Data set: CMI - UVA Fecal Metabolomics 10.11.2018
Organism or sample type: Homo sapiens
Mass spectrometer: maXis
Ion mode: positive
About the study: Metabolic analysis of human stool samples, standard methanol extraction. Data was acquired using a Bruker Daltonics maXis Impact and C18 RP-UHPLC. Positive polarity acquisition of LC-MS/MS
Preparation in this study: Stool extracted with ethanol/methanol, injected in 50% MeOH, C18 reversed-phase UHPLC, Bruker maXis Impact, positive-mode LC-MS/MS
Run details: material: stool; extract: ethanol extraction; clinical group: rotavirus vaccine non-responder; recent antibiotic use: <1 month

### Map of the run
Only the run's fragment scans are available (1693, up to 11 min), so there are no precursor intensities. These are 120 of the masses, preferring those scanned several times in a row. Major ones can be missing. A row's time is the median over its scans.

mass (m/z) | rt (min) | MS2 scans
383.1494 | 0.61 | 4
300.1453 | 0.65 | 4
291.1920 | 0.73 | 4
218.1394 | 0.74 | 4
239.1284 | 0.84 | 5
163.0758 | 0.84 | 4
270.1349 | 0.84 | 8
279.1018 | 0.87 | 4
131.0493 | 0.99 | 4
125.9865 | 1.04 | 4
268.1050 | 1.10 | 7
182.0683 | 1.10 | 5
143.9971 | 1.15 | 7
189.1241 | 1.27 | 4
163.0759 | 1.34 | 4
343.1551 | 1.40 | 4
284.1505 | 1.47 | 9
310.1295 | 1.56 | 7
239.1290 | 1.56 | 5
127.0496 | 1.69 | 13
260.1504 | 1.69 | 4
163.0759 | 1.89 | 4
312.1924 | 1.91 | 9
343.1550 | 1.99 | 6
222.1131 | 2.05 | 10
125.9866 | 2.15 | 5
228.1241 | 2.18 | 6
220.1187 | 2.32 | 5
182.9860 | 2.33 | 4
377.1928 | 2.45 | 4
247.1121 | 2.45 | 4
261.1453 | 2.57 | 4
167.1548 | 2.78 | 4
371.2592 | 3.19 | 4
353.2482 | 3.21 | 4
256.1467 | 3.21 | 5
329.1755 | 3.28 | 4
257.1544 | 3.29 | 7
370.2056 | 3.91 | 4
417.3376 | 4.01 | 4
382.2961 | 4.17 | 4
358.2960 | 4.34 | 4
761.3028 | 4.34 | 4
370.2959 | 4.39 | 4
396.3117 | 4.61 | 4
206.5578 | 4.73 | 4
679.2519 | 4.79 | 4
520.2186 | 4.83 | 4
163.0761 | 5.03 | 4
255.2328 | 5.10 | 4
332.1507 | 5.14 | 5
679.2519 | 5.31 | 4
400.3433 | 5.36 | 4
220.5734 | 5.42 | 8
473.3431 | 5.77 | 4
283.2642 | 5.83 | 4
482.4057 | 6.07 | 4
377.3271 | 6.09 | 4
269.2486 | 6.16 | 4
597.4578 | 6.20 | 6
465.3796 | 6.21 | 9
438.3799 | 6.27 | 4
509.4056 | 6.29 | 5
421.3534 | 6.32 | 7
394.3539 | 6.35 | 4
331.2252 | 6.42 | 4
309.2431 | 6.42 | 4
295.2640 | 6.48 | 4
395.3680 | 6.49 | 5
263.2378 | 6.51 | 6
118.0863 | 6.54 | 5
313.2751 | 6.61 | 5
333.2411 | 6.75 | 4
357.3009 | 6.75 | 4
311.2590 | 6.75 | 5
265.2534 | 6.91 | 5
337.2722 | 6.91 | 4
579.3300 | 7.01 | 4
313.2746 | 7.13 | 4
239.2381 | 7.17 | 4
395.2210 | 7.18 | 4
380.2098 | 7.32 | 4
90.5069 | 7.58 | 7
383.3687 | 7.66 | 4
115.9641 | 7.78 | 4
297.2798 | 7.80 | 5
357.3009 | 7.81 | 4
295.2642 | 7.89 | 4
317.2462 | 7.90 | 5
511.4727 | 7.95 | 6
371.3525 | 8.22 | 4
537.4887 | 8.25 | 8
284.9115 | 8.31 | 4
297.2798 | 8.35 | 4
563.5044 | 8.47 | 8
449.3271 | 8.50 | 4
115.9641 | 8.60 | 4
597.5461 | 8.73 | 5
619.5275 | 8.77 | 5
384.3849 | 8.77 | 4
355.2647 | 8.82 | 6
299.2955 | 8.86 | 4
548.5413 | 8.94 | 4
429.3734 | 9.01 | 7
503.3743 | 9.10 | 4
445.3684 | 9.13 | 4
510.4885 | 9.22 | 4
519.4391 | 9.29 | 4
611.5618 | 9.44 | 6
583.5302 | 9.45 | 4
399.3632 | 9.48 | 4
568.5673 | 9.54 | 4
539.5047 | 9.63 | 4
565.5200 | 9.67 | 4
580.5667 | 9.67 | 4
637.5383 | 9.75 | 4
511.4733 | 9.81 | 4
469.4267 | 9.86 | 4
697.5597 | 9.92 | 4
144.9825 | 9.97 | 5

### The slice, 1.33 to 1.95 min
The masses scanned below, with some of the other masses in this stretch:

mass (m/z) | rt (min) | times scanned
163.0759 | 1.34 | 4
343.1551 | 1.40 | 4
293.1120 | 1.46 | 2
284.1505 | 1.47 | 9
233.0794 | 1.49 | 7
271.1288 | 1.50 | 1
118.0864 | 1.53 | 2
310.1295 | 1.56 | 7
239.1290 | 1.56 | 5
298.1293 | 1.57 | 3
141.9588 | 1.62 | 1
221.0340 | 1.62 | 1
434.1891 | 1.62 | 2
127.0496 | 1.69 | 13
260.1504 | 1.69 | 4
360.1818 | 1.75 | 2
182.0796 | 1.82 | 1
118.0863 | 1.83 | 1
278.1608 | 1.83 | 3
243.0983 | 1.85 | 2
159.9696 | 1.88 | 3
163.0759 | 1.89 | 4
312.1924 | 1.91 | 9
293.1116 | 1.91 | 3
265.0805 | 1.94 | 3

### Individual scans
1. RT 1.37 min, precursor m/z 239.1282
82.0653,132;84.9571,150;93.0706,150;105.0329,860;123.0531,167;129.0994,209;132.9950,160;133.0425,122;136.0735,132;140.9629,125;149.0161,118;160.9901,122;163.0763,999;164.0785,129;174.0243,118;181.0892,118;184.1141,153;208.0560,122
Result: Ion formula probably C13H19O4+. Much of the strong signal is not assigned to this ion.

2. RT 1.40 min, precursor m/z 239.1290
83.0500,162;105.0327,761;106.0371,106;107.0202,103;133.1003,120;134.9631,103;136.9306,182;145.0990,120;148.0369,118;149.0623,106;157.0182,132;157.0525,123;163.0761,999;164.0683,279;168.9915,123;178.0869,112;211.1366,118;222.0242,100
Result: The ion is C13H19O4+. A better scan would help confirm this.

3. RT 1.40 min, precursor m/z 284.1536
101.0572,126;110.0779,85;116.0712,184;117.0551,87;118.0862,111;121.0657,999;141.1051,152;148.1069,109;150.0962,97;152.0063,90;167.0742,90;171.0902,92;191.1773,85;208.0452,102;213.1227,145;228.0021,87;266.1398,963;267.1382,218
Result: Low-mass fragments fit 121.0657 C8H9O+, 118.0862 C5H12NO2+.

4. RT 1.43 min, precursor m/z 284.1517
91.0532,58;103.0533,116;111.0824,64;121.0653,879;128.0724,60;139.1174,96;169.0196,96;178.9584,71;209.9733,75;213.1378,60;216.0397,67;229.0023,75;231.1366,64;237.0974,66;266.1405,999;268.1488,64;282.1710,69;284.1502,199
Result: Ion formula probably C15H18N5O+. (p = 0.58).
Peak formulas, by exact mass: 284.1502 C15H18N5O+ (precursor); 266.1405 C15H16N5+ (H2O lost); 121.0653 C8H9O+ (C7H9N5 lost)
Chance of each structure for C15H17N5O [M+H]+: [3-[[6-(dimethylamino)purin-9-yl]methyl]phenyl]methanol, CN(C)c1ncnc2c1ncn2Cc1cccc(CO)c1: 0.22; none of these: 0.78

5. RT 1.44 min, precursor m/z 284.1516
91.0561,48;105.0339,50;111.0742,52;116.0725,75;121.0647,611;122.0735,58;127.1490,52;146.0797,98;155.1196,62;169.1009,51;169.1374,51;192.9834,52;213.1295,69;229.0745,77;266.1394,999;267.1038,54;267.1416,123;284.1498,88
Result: Tentatively 3,4,5,6-tetrahydroxy-2-(2-phenylethylamino)hexanal, O=CC(NCCc1ccccc1)C(O)C(O)C(O)CO or a related isomer (C14H21NO5, [M+H]+). A better scan would help confirm this. (p = 0.54).
Peak formulas, by exact mass: 284.1498 C14H22NO5+ (precursor); 266.1394 C14H20NO4+ (H2O lost); 169.1009 C13H13+; 127.1490 C9H19+ (C5H3NO5 lost); 121.0647 C8H9O+ (C6H13NO4 lost); 105.0339 C7H5O+ (C7H17NO4 lost)
Chance of each structure for C14H21NO5 [M+H]+: 3,4,5,6-tetrahydroxy-2-(2-phenylethylamino)hexanal, O=CC(NCCc1ccccc1)C(O)C(O)C(O)CO: 0.36; none of these: 0.64

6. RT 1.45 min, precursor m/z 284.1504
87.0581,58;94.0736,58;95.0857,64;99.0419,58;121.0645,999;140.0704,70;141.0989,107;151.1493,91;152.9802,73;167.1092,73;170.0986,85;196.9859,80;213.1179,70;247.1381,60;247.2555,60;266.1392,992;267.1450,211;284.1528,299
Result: Ion formula probably C14H22NO5+. (p = 0.53).
Peak formulas, by exact mass: 284.1528 C14H22NO5+ (precursor); 266.1392 C14H20NO4+ (H2O lost); 151.1493 C11H19+ (C3H3NO5 lost); 140.0704 C7H10NO2+ (C7H12O3 lost); 121.0645 C8H9O+ (C6H13NO4 lost); 95.0857 C7H11+ (C7H11NO5 lost)

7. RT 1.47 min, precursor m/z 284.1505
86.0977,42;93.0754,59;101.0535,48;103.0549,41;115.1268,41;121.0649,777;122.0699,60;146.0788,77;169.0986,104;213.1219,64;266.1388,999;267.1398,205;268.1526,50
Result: Tentatively 3,4,5,6-tetrahydroxy-2-(2-phenylethylamino)hexanal, O=CC(NCCc1ccccc1)C(O)C(O)C(O)CO or a related isomer (C14H21NO5, [M+H]+). A better scan would help confirm this. (p = 0.57).
Peak formulas, by exact mass: 266.1388 C14H20NO4+ (H2O lost); 121.0649 C8H9O+ (C6H13NO4 lost); 103.0549 C8H7+ (C6H15NO5 lost)
Chance of each structure for C14H21NO5 [M+H]+: 3,4,5,6-tetrahydroxy-2-(2-phenylethylamino)hexanal, O=CC(NCCc1ccccc1)C(O)C(O)C(O)CO: 0.40; none of these: 0.60

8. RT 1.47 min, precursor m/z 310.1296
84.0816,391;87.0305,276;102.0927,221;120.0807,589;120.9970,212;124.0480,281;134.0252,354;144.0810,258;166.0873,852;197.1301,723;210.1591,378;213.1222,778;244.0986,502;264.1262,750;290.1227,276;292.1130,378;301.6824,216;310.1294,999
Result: Ion formula probably C15H20NO6+.

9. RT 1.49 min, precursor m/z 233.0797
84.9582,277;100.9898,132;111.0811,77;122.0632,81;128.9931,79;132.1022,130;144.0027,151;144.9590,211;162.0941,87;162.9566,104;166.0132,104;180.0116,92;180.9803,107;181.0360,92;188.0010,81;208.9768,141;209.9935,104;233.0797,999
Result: Low-mass fragments fit 111.0811 C7H11O+.

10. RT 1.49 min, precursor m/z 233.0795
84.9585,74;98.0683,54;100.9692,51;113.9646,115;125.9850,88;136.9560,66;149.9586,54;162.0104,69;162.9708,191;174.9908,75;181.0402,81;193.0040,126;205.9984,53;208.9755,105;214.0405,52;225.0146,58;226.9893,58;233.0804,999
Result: No confident match or formula.

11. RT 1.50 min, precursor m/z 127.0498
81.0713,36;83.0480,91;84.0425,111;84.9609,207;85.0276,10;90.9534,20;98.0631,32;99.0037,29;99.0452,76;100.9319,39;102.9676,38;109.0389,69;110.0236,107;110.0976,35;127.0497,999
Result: Mass differences fit NH3 to 110.0236, H2O to 109.0389. Low-mass fragments fit 110.0236 C5H4NO2+.

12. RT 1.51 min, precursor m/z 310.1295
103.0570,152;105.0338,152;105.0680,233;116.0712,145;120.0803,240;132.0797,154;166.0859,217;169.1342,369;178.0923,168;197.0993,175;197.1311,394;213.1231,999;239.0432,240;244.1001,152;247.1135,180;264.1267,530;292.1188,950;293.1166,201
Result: Mass differences fit H2O to 292.1188. Low-mass fragments fit 120.0803 C8H10N+, 116.0712 C5H10NO2+.

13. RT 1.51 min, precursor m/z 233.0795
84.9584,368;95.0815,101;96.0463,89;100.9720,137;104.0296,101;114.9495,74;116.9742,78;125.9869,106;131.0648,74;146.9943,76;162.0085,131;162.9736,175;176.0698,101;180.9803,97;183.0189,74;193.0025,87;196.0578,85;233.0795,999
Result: Ion formula probably C11H14NaO4+. Another ion of the same compound would help confirm this.

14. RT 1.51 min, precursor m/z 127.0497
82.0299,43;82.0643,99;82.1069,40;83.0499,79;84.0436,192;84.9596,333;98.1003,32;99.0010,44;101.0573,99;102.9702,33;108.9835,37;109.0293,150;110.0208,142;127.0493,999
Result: Mass differences fit HNCO to 84.0436. Low-mass fragments fit 83.0499 C5H7O+.

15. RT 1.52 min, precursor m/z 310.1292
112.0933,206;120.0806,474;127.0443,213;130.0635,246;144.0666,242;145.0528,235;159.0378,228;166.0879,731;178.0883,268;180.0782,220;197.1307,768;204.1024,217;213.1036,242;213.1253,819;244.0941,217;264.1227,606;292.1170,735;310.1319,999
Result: Mass differences fit CH2O2 to 264.1227. Low-mass fragments fit 144.0666 C6H10NO3+, 120.0806 C8H10N+.

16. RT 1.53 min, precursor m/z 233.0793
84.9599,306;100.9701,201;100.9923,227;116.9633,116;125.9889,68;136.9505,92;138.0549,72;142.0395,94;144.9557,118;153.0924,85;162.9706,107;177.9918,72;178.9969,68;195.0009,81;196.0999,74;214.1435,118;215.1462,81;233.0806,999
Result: No annotation.

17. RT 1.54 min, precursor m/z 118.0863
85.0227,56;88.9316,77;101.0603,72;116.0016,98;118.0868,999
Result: The ion is C5H12NO2+.

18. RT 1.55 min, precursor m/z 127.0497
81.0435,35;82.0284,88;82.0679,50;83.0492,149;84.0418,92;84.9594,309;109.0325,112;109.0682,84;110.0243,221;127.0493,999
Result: Mass differences fit CH3NO to 82.0284, CH2O2 to 81.0435. Low-mass fragments fit 110.0243 C5H4NO2+, 83.0492 C5H7O+, 82.0284 C4H4NO+.

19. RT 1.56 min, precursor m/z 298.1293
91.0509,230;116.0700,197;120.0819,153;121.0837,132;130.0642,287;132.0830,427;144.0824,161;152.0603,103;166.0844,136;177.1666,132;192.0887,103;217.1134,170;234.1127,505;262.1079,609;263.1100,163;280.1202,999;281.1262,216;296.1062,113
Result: The ion is C14H20NO6+. A better scan would help confirm this.

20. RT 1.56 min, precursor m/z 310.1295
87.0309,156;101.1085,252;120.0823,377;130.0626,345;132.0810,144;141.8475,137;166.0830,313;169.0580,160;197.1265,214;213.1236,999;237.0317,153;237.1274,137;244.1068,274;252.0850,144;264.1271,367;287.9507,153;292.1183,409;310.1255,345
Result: Ion formula probably C15H20NO6+. Much of the strong signal is not assigned to this ion.

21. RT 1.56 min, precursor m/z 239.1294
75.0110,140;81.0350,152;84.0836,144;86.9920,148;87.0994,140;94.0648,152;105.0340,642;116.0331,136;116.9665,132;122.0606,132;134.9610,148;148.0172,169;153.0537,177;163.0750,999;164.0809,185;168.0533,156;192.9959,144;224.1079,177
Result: Ion formula probably C13H19O4+. A better scan would help confirm this. Much of the strong signal is not assigned to this ion.

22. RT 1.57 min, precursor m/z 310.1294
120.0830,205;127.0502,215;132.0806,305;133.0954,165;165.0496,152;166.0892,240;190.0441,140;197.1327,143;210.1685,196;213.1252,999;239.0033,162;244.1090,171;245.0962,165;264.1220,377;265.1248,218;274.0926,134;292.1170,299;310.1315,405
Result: Ion formula probably C15H20NO6+. A better scan would help confirm this. Much of the strong signal is not assigned to this ion.

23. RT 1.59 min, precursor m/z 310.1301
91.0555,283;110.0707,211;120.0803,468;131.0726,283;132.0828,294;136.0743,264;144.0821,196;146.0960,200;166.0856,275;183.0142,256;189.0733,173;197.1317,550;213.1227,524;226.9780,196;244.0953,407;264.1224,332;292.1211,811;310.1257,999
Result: Low-mass fragments fit 146.0960 C10H12N+, 120.0803 C8H10N+, 110.0707 C5H8N3+.

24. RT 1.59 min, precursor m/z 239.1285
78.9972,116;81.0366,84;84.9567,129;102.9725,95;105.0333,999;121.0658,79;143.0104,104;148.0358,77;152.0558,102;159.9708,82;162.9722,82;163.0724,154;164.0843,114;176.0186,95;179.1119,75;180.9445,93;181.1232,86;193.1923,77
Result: Ion formula probably C13H19O4+. (p = 0.78). Likely class: Benzene and substituted derivatives.
Peak formulas, by exact mass: 181.1232 C11H17O2+ (C2H2O2 lost); 164.0843 C10H12O2+•; 121.0658 C8H9O+ (C5H10O3 lost); 105.0333 C7H5O+ (C6H14O3 lost)

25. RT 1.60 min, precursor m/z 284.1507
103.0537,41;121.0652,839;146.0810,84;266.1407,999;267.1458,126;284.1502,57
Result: The ion is C14H22NO5+. A better scan would help confirm this.

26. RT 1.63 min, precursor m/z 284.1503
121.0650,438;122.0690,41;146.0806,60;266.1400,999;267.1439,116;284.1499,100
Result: C14H22NO5+; most likely C14H21NO5 as [M+H]+. No structure assigned. (p = 0.91).
Peak formulas, by exact mass: 284.1499 C14H22NO5+ (precursor); 266.1400 C14H20NO4+ (H2O lost); 146.0806 C6H12NO3+ (C8H10O2 lost); 121.0650 C8H9O+ (C6H13NO4 lost)

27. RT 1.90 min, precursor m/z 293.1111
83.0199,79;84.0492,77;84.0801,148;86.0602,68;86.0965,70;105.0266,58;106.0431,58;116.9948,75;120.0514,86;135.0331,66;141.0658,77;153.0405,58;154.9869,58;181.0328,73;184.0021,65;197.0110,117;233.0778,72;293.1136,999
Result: Low-mass fragments fit 141.0658 C6H9N2O2+, 86.0965 C5H12N+, 86.0602 C4H8NO+, 84.0801 C5H10N+.

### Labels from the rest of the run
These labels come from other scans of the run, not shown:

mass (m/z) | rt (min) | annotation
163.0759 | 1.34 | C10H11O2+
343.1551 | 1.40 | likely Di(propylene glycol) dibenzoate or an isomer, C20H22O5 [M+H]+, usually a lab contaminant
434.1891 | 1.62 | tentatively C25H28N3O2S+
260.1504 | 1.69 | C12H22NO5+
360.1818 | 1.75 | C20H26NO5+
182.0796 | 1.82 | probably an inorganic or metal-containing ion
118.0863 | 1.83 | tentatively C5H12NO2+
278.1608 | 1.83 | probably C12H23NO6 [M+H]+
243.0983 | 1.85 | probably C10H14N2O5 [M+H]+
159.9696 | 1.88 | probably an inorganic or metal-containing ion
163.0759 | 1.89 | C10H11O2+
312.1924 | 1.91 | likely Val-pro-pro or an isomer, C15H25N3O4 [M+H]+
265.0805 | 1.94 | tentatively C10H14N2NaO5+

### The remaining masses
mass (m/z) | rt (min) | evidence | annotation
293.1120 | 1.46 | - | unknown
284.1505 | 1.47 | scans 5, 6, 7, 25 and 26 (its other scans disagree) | tentatively 3,4,5,6-tetrahydroxy-2-(2-phenylethylamino)hexanal or an isomer, C14H21NO5 [M+H]+
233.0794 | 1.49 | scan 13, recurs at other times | tentatively C11H14NaO4+ (perhaps background, or a peak's tail)
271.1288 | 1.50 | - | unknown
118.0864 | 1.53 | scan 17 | probably C5H12NO2+
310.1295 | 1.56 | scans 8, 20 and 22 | tentatively C15H20NO6+
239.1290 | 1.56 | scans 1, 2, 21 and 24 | tentatively C13H19O4+ (the spectrum may be mixed)
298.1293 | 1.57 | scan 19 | probably C14H20NO6+
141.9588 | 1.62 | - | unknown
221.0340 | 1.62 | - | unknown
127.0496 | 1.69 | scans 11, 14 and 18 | unknown
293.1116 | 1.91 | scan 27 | unknown